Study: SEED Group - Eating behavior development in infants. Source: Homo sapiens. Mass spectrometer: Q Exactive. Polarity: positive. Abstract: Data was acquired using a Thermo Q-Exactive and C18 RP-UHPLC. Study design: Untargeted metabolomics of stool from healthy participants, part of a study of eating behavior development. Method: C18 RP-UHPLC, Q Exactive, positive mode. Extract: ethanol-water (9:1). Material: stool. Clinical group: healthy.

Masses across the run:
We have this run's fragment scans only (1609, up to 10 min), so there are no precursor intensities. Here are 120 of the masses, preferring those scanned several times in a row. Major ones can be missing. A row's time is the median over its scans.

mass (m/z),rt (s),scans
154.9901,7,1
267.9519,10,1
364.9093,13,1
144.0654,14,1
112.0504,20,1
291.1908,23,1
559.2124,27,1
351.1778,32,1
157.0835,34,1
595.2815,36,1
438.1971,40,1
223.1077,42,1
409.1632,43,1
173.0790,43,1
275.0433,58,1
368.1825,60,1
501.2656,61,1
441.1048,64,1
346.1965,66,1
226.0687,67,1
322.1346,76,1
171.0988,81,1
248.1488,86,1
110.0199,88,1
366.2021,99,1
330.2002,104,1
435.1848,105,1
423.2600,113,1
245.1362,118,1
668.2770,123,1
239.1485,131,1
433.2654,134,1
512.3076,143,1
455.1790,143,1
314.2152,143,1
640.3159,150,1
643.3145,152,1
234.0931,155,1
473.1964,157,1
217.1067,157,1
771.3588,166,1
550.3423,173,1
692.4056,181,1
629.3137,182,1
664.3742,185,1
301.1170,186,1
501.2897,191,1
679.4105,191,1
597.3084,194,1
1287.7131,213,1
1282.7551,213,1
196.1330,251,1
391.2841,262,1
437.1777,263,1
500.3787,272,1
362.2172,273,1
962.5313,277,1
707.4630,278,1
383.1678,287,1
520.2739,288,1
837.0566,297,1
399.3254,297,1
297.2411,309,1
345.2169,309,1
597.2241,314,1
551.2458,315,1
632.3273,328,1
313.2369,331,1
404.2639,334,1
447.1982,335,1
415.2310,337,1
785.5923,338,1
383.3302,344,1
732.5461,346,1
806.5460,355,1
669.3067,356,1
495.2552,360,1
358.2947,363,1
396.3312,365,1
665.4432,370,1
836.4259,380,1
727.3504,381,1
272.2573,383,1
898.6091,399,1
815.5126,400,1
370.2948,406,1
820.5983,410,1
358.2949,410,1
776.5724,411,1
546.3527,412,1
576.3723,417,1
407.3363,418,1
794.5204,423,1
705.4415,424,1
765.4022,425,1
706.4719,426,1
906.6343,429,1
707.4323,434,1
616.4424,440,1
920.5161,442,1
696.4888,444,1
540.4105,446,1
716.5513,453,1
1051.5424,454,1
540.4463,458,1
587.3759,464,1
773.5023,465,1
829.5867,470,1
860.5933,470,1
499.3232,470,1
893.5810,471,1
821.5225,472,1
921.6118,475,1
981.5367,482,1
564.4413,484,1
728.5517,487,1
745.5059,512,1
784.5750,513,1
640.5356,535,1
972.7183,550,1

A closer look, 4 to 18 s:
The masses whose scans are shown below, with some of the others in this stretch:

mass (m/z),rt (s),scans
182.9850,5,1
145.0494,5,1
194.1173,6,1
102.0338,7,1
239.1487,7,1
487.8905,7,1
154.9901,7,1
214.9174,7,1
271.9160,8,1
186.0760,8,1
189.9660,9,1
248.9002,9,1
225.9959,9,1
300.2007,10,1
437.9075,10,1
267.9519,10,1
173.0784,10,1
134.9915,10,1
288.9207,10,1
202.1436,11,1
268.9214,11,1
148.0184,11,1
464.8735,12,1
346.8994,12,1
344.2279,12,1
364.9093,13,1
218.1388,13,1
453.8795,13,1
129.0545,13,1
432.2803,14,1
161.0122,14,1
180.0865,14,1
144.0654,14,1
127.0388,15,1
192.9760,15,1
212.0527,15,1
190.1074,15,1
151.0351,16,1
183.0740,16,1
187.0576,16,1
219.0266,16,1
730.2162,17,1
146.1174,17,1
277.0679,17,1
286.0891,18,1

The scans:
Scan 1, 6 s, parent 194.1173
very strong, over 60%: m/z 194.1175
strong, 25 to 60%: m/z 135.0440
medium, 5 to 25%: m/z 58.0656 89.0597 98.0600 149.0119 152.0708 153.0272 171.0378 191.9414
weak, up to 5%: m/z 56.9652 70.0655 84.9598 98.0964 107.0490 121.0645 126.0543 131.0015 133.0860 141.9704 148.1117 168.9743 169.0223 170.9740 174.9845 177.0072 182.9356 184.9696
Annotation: Composition C11H16NO2+; not identified further. Estimated probability 0.99.
Ranked candidates for C11H16NO2 [M]+: C[N+](C)(C)CC(=O)c1ccc(O)cc1 (in silico): 0.06; (4-carboxyphenyl)methyl-trimethylazanium, C[N+](C)(C)Cc1ccc(C(=O)O)cc1: 0.04; not listed: 0.90
Peak formulas, by exact mass: 194.1175 precursor; 152.0708 C8H10NO2+ (C3H6 lost); 148.1117 C10H14N+ (CH2O2 lost); 135.0440 C8H7O2+ (C3H9N lost); 126.0543 C6H8NO2+ (C5H8 lost); 121.0645 C8H9O+ (C3H7NO lost); 107.0490 C7H7O+ (C4H9NO lost); 98.0964 C6H12N+ (C5H4O2 lost); 98.0600 C5H8NO+ (C6H8O lost); 70.0655 C4H8N+ (C7H8O2 lost); 58.0656 C3H8N+ (C8H8O2 lost)

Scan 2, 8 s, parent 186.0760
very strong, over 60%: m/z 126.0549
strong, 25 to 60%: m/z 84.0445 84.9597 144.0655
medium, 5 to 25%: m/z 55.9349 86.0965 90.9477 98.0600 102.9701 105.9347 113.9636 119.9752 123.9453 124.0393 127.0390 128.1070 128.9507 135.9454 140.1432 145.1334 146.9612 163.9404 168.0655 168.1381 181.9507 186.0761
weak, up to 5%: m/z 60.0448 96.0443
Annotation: Composition C8H12NO4+; not identified further. Estimated probability 1.00.
Ranked candidates for C8H13NO5 [M+H-H2O]+: CC(=O)NC1C2OCC(O2)C(O)C1O: 0.17; not listed: 0.83
Peak formulas, by exact mass: 186.0761 precursor; 168.0655 C8H10NO3+ (H2O lost); 144.0655 C6H10NO3+ (C2H2O lost); 127.0390 C6H7O3+ (C2H5NO lost); 126.0549 C6H8NO2+ (C2H4O2 lost); 124.0393 C6H6NO2+ (C2H6O2 lost); 98.0600 C5H8NO+ (C3H4O3 lost); 96.0443 C5H6NO+ (C3H6O3 lost); 86.0965 C5H12N+ (C3O4 lost); 84.0445 C4H6NO+ (C4H6O3 lost); 60.0448 C2H6NO+ (C6H6O3 lost)

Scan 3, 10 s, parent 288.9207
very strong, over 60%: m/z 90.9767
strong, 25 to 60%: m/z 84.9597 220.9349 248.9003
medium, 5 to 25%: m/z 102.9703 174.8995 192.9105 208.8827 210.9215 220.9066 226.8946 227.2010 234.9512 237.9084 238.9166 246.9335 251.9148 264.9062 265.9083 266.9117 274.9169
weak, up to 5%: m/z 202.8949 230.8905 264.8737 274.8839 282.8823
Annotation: Reads as inorganic or metal-containing ion. Estimated probability 0.80.

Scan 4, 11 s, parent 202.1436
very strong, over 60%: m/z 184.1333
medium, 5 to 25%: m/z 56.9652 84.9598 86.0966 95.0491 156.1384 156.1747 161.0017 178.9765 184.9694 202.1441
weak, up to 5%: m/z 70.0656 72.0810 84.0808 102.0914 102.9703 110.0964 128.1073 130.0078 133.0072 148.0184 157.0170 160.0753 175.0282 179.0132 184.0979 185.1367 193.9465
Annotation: Tentative composition C10H20NO3+. Estimated probability 0.88.
Peak formulas, by exact mass: 202.1441 precursor; 184.1333 C10H18NO2+ (H2O lost); 156.1384 C9H18NO+ (CH2O2 lost); 128.1073 C7H14NO+ (C3H6O2 lost); 110.0964 C7H12N+ (C3H8O3 lost); 95.0491 C6H7O+; 86.0966 C5H12N+ (C5H8O3 lost); 84.0808 C5H10N+ (C5H10O3 lost)

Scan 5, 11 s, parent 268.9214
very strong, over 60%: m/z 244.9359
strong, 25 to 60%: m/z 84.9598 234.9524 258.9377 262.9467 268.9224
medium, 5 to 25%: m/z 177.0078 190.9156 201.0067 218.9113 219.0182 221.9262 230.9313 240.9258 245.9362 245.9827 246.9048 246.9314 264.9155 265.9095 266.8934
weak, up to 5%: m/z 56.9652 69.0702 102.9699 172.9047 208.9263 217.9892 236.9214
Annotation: Reads as inorganic or metal-containing ion. Estimated probability 0.80.

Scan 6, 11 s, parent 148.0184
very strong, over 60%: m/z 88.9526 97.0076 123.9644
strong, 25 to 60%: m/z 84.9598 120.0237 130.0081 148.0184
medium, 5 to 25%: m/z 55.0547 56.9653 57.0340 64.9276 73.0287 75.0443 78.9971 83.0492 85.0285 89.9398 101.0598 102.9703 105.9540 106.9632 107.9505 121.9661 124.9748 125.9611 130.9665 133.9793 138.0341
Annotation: Neutral losses: H2O to 130.0081, CO to 120.0237. Fragments with one fitting formula: 85.0285 C4H5O2+, 83.0492 C5H7O+, 75.0443 C3H7O2+, 73.0287 C3H5O2+, 57.0340 C3H5O+, 55.0547 C4H7+.

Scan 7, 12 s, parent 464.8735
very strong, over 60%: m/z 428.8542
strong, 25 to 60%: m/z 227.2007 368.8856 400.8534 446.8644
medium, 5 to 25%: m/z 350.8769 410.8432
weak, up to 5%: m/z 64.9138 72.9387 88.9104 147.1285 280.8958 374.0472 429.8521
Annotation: Reads as inorganic or metal-containing ion. Estimated probability 0.80.

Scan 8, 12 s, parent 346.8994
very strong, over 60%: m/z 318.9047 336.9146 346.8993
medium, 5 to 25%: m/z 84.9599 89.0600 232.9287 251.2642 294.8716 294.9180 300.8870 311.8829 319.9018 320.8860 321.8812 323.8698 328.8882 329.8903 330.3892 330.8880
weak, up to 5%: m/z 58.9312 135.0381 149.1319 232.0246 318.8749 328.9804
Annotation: Reads as inorganic or metal-containing ion. Estimated probability 0.80.

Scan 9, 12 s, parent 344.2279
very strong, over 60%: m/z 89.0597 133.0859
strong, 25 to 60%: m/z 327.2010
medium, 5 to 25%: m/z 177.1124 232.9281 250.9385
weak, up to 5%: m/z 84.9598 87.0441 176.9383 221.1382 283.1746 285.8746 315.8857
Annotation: [M+NH4]+ of C14H30O8: heptaethylene glycol, OCCOCCOCCOCCOCCOCCOCCO. Estimated probability 0.94. Likely class: Organooxygen compounds.
Ranked candidates for C14H30O8 [M+NH4]+: heptaethylene glycol, OCCOCCOCCOCCOCCOCCOCCO: 0.94; not listed: 0.06
Peak formulas, by exact mass: 327.2010 C14H31O8+ (NH3 lost); 177.1124 C8H17O4+; 89.0597 C4H9O2+

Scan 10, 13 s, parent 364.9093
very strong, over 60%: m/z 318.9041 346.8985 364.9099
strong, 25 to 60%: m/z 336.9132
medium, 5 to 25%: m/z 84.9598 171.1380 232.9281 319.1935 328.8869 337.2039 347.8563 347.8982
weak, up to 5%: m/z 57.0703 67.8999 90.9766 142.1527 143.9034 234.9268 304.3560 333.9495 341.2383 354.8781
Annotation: Reads as inorganic or metal-containing ion. Estimated probability 0.80.

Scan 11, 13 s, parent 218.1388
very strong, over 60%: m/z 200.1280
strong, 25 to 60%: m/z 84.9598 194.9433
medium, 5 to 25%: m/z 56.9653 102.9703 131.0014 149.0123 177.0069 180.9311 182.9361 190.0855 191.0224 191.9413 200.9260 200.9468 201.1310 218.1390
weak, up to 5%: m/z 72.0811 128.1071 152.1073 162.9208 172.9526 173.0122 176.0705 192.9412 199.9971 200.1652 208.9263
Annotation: Tentative composition C10H20NO4+.

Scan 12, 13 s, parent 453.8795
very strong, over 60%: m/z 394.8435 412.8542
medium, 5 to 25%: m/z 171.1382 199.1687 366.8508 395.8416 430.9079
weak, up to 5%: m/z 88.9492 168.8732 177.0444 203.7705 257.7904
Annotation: Reads as inorganic or metal-containing ion. Estimated probability 0.80.

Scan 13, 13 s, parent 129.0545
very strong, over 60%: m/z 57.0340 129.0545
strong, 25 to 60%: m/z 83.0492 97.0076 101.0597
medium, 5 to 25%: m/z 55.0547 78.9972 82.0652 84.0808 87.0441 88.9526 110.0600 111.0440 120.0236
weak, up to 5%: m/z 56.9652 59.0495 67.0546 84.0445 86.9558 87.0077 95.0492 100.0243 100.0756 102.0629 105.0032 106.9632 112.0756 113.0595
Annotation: Neutral losses: H2O to 111.0440, CO to 101.0597, CH2O2 to 83.0492, C2H2O3 to 55.0547. Fragments with one fitting formula: 111.0440 C6H7O2+, 101.0597 C5H9O2+, 87.0441 C4H7O2+, 83.0492 C5H7O+, 57.0340 C3H5O+, 55.0547 C4H7+.

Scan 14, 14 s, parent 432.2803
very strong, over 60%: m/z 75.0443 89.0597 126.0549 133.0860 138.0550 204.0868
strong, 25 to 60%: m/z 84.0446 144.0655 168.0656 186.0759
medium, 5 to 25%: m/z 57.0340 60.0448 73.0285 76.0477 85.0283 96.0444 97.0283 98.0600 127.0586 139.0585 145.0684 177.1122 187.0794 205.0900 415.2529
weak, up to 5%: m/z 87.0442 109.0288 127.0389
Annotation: Tentative composition C18H42NO10+. This scan alone may not settle the call. Estimated probability 0.80.
Peak formulas, by exact mass: 415.2529 C18H39O10+ (NH3 lost); 204.0868 C8H14NO5+; 186.0759 C8H12NO4+; 177.1122 C8H17O4+; 168.0656 C8H10NO3+; 127.0389 C6H7O3+; 109.0288 C6H5O2+; 97.0283 C5H5O2+; 89.0597 C4H9O2+; 87.0442 C4H7O2+; 85.0283 C4H5O2+; 75.0443 C3H7O2+; 73.0285 C3H5O2+; 57.0340 C3H5O+

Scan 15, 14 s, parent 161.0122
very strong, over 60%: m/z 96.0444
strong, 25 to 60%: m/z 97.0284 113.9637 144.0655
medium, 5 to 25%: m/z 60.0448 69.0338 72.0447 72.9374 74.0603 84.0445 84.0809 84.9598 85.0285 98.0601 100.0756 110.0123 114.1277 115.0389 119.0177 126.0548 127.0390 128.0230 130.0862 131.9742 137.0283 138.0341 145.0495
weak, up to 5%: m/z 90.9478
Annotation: Reads as calcium adduct ion (CaC4H9O4+). This scan alone may not settle the call. Estimated probability 0.75.

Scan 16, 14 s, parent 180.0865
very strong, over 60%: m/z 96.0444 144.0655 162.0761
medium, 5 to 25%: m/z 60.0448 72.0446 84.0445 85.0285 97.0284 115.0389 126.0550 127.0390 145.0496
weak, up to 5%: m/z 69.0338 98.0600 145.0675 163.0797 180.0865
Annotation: Level 3: C6H13NO5 | [M+H]+ | Glucosamine or isomer | NC1C(O)OC(CO)C(O)C1O Ambiguous: 2-amino-3,4,5,6-tetrahydroxyhexanal (NC(C=O)C(O)C(O)C(O)CO) fits too. (Organooxygen compounds).
Peak formulas, by exact mass: 180.0865 precursor; 162.0761 C6H12NO4+ (H2O lost); 145.0496 C6H9O4+ (H2O + NH3 lost); 144.0655 C6H10NO3+ (2 H2O lost); 127.0390 C6H7O3+ (2 H2O + NH3 lost); 126.0550 C6H8NO2+ (3 H2O lost); 115.0389 C5H7O3+; 98.0600 C5H8NO+; 97.0284 C5H5O2+; 96.0444 C5H6NO+; 85.0285 C4H5O2+; 84.0445 C4H6NO+; 72.0446 C3H6NO+ (C3H8O4 lost); 69.0338 C4H5O+; 60.0448 C2H6NO+ (C4H8O4 lost)

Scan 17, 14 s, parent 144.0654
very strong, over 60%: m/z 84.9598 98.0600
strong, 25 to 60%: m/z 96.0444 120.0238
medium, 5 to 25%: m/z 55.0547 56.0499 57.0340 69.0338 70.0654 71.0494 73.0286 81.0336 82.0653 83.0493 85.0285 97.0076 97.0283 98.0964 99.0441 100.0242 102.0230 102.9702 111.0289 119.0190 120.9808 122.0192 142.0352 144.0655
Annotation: Composition C6H10NO3+; not identified further. Possibly formed in the source. Estimated probability 0.95.
Peak formulas, by exact mass: 144.0655 precursor; 99.0441 C5H7O2+ (CH3NO lost); 98.0600 C5H8NO+ (CH2O2 lost); 97.0283 C5H5O2+ (CH5NO lost); 96.0444 C5H6NO+ (CH4O2 lost); 85.0285 C4H5O2+ (C2H5NO lost); 83.0493 C5H7O+ (CH3NO2 lost); 82.0653 C5H8N+ (CH2O3 lost); 81.0336 C5H5O+ (CH5NO2 lost); 73.0286 C3H5O2+ (C3H5NO lost); 71.0494 C4H7O+ (C2H3NO2 lost); 70.0654 C4H8N+ (C2H2O3 lost); 69.0338 C4H5O+ (C2H5NO2 lost); 57.0340 C3H5O+ (C3H5NO2 lost); 56.0499 C3H6N+ (C3H4O3 lost); 55.0547 C4H7+ (C2H3NO3 lost)

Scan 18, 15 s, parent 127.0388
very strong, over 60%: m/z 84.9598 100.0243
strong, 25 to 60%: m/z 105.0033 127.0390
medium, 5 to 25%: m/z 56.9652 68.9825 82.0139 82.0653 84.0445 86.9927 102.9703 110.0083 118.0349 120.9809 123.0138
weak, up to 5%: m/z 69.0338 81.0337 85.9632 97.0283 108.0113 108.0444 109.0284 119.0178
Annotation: Composition C6H7O3+; not identified further. This scan alone may not settle the call. Some main peaks are unassigned, so the spectrum may be mixed.

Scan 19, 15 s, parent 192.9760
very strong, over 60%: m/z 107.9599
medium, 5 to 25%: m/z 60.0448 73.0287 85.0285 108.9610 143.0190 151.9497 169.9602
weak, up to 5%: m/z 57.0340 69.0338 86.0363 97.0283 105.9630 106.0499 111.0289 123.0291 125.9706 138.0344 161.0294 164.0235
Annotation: Reads as calcium adduct ion (CaC3H4N3O3Na+). This scan alone may not settle the call. Estimated probability 0.70.

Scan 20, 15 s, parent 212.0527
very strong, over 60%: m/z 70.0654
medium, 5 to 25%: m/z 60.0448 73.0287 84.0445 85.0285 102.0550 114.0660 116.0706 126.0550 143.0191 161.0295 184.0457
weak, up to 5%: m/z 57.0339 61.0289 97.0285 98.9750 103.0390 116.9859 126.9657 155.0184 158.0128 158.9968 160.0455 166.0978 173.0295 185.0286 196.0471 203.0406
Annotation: Composition C7H11NNaO5+; not identified further. Another ion of the same compound would help confirm this. Estimated probability 0.90.
Peak formulas, by exact mass: 126.0550 C6H8NO2+ (CH3NaO3 lost); 116.0706 C5H10NO2+ (C2HNaO3 lost); 103.0390 C4H7O3+ (C3H4NNaO2 lost); 102.0550 C4H8NO2+ (C3H3NaO3 lost); 85.0285 C4H5O2+ (C3H6NNaO3 lost); 84.0445 C4H6NO+ (C3H5NaO4 lost); 73.0287 C3H5O2+ (C4H6NNaO3 lost); 70.0654 C4H8N+ (C3H3NaO5 lost); 60.0448 C2H6NO+ (C5H5NaO4 lost)

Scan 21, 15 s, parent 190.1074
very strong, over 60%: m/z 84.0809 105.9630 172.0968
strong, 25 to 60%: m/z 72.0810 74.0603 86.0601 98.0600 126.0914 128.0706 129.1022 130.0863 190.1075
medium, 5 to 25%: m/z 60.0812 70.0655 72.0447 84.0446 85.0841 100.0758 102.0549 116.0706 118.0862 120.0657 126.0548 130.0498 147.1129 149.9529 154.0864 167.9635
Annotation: Composition C8H16NO4+; not identified further. Estimated probability 1.00.
Peak formulas, by exact mass: 190.1075 precursor; 172.0968 C8H14NO3+ (H2O lost); 154.0864 C8H12NO2+ (2 H2O lost); 130.0863 C6H12NO2+ (C2H4O2 lost); 130.0498 C5H8NO3+ (C3H8O lost); 128.0706 C6H10NO2+ (C2H6O2 lost); 126.0914 C7H12NO+ (CH2O2 + H2O lost); 126.0548 C6H8NO2+; 120.0657 C4H10NO3+ (C4H6O lost); 118.0862 C5H12NO2+ (C3H4O2 lost); 116.0706 C5H10NO2+ (C3H6O2 lost); 102.0549 C4H8NO2+ (C4H8O2 lost); 100.0758 C5H10NO+ (C3H6O3 lost); 98.0600 C5H8NO+ (C3H8O3 lost); 86.0601 C4H8NO+ (C4H8O3 lost); 84.0809 C5H10N+ (C3H6O4 lost); 84.0446 C4H6NO+ (C4H10O3 lost); 74.0603 C3H8NO+ (C5H8O3 lost); 72.0810 C4H10N+ (C4H6O4 lost); 72.0447 C3H6NO+ (C5H10O3 lost); 70.0655 C4H8N+ (C4H8O4 lost); 60.0812 C3H10N+ (C5H6O4 lost)

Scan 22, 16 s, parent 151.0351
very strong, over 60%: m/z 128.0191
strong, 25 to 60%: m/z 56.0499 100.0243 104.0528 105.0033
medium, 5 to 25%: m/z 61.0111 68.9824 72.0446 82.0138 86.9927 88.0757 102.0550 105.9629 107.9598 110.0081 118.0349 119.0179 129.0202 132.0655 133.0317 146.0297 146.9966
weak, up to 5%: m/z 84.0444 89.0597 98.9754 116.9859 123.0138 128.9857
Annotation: Reads as magnesium adduct ion (MgC5H7N2O2+). This scan alone may not settle the call. Estimated probability 0.77.

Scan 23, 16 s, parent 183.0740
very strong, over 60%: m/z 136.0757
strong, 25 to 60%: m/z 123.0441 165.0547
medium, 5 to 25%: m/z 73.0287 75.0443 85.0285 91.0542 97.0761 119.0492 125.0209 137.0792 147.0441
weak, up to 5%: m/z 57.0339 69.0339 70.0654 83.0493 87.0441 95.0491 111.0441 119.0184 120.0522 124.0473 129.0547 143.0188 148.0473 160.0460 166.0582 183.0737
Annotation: Composition C6H12N2NaO3+; not identified further. Another ion of the same compound would help confirm this. Some main peaks are unassigned, so the spectrum may be mixed.

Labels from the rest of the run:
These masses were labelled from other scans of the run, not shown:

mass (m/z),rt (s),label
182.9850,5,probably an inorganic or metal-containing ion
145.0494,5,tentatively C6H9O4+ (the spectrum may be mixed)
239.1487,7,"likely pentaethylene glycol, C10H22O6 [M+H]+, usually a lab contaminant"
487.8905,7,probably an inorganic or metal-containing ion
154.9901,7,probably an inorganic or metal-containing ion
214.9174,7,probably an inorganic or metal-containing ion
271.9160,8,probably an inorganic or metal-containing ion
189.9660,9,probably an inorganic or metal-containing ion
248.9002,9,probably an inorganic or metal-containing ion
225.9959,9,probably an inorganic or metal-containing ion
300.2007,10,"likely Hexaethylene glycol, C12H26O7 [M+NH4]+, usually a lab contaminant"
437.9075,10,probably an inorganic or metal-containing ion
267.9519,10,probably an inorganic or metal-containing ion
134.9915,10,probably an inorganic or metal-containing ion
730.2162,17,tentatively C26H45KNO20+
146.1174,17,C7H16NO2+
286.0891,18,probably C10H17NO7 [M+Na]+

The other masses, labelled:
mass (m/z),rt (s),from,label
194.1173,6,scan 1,C11H16NO2+
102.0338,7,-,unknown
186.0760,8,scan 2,C8H12NO4+
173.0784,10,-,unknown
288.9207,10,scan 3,probably an inorganic or metal-containing ion
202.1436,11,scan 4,tentatively C10H20NO3+
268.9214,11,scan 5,probably an inorganic or metal-containing ion
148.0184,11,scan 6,unknown
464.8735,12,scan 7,probably an inorganic or metal-containing ion
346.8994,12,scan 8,probably an inorganic or metal-containing ion
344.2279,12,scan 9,"heptaethylene glycol, C14H30O8 [M+NH4]+, usually a lab contaminant"
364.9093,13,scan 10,probably an inorganic or metal-containing ion
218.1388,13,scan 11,tentatively C10H20NO4+
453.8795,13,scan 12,probably an inorganic or metal-containing ion
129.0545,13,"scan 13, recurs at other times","unknown (perhaps background, or a peak's tail)"
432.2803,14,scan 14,tentatively C18H42NO10+
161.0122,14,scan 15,probably a calcium adduct ion
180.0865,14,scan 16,"tentatively Glucosamine or an isomer, C6H13NO5 [M+H]+"
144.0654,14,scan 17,C6H10NO3+
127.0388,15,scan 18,probably C6H7O3+ (the spectrum may be mixed)
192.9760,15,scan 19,probably a calcium adduct ion
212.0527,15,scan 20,probably C7H11NNaO5+
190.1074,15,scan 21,C8H16NO4+
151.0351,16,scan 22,probably a magnesium adduct ion
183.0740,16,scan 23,probably C6H12N2NaO3+ (the spectrum may be mixed)
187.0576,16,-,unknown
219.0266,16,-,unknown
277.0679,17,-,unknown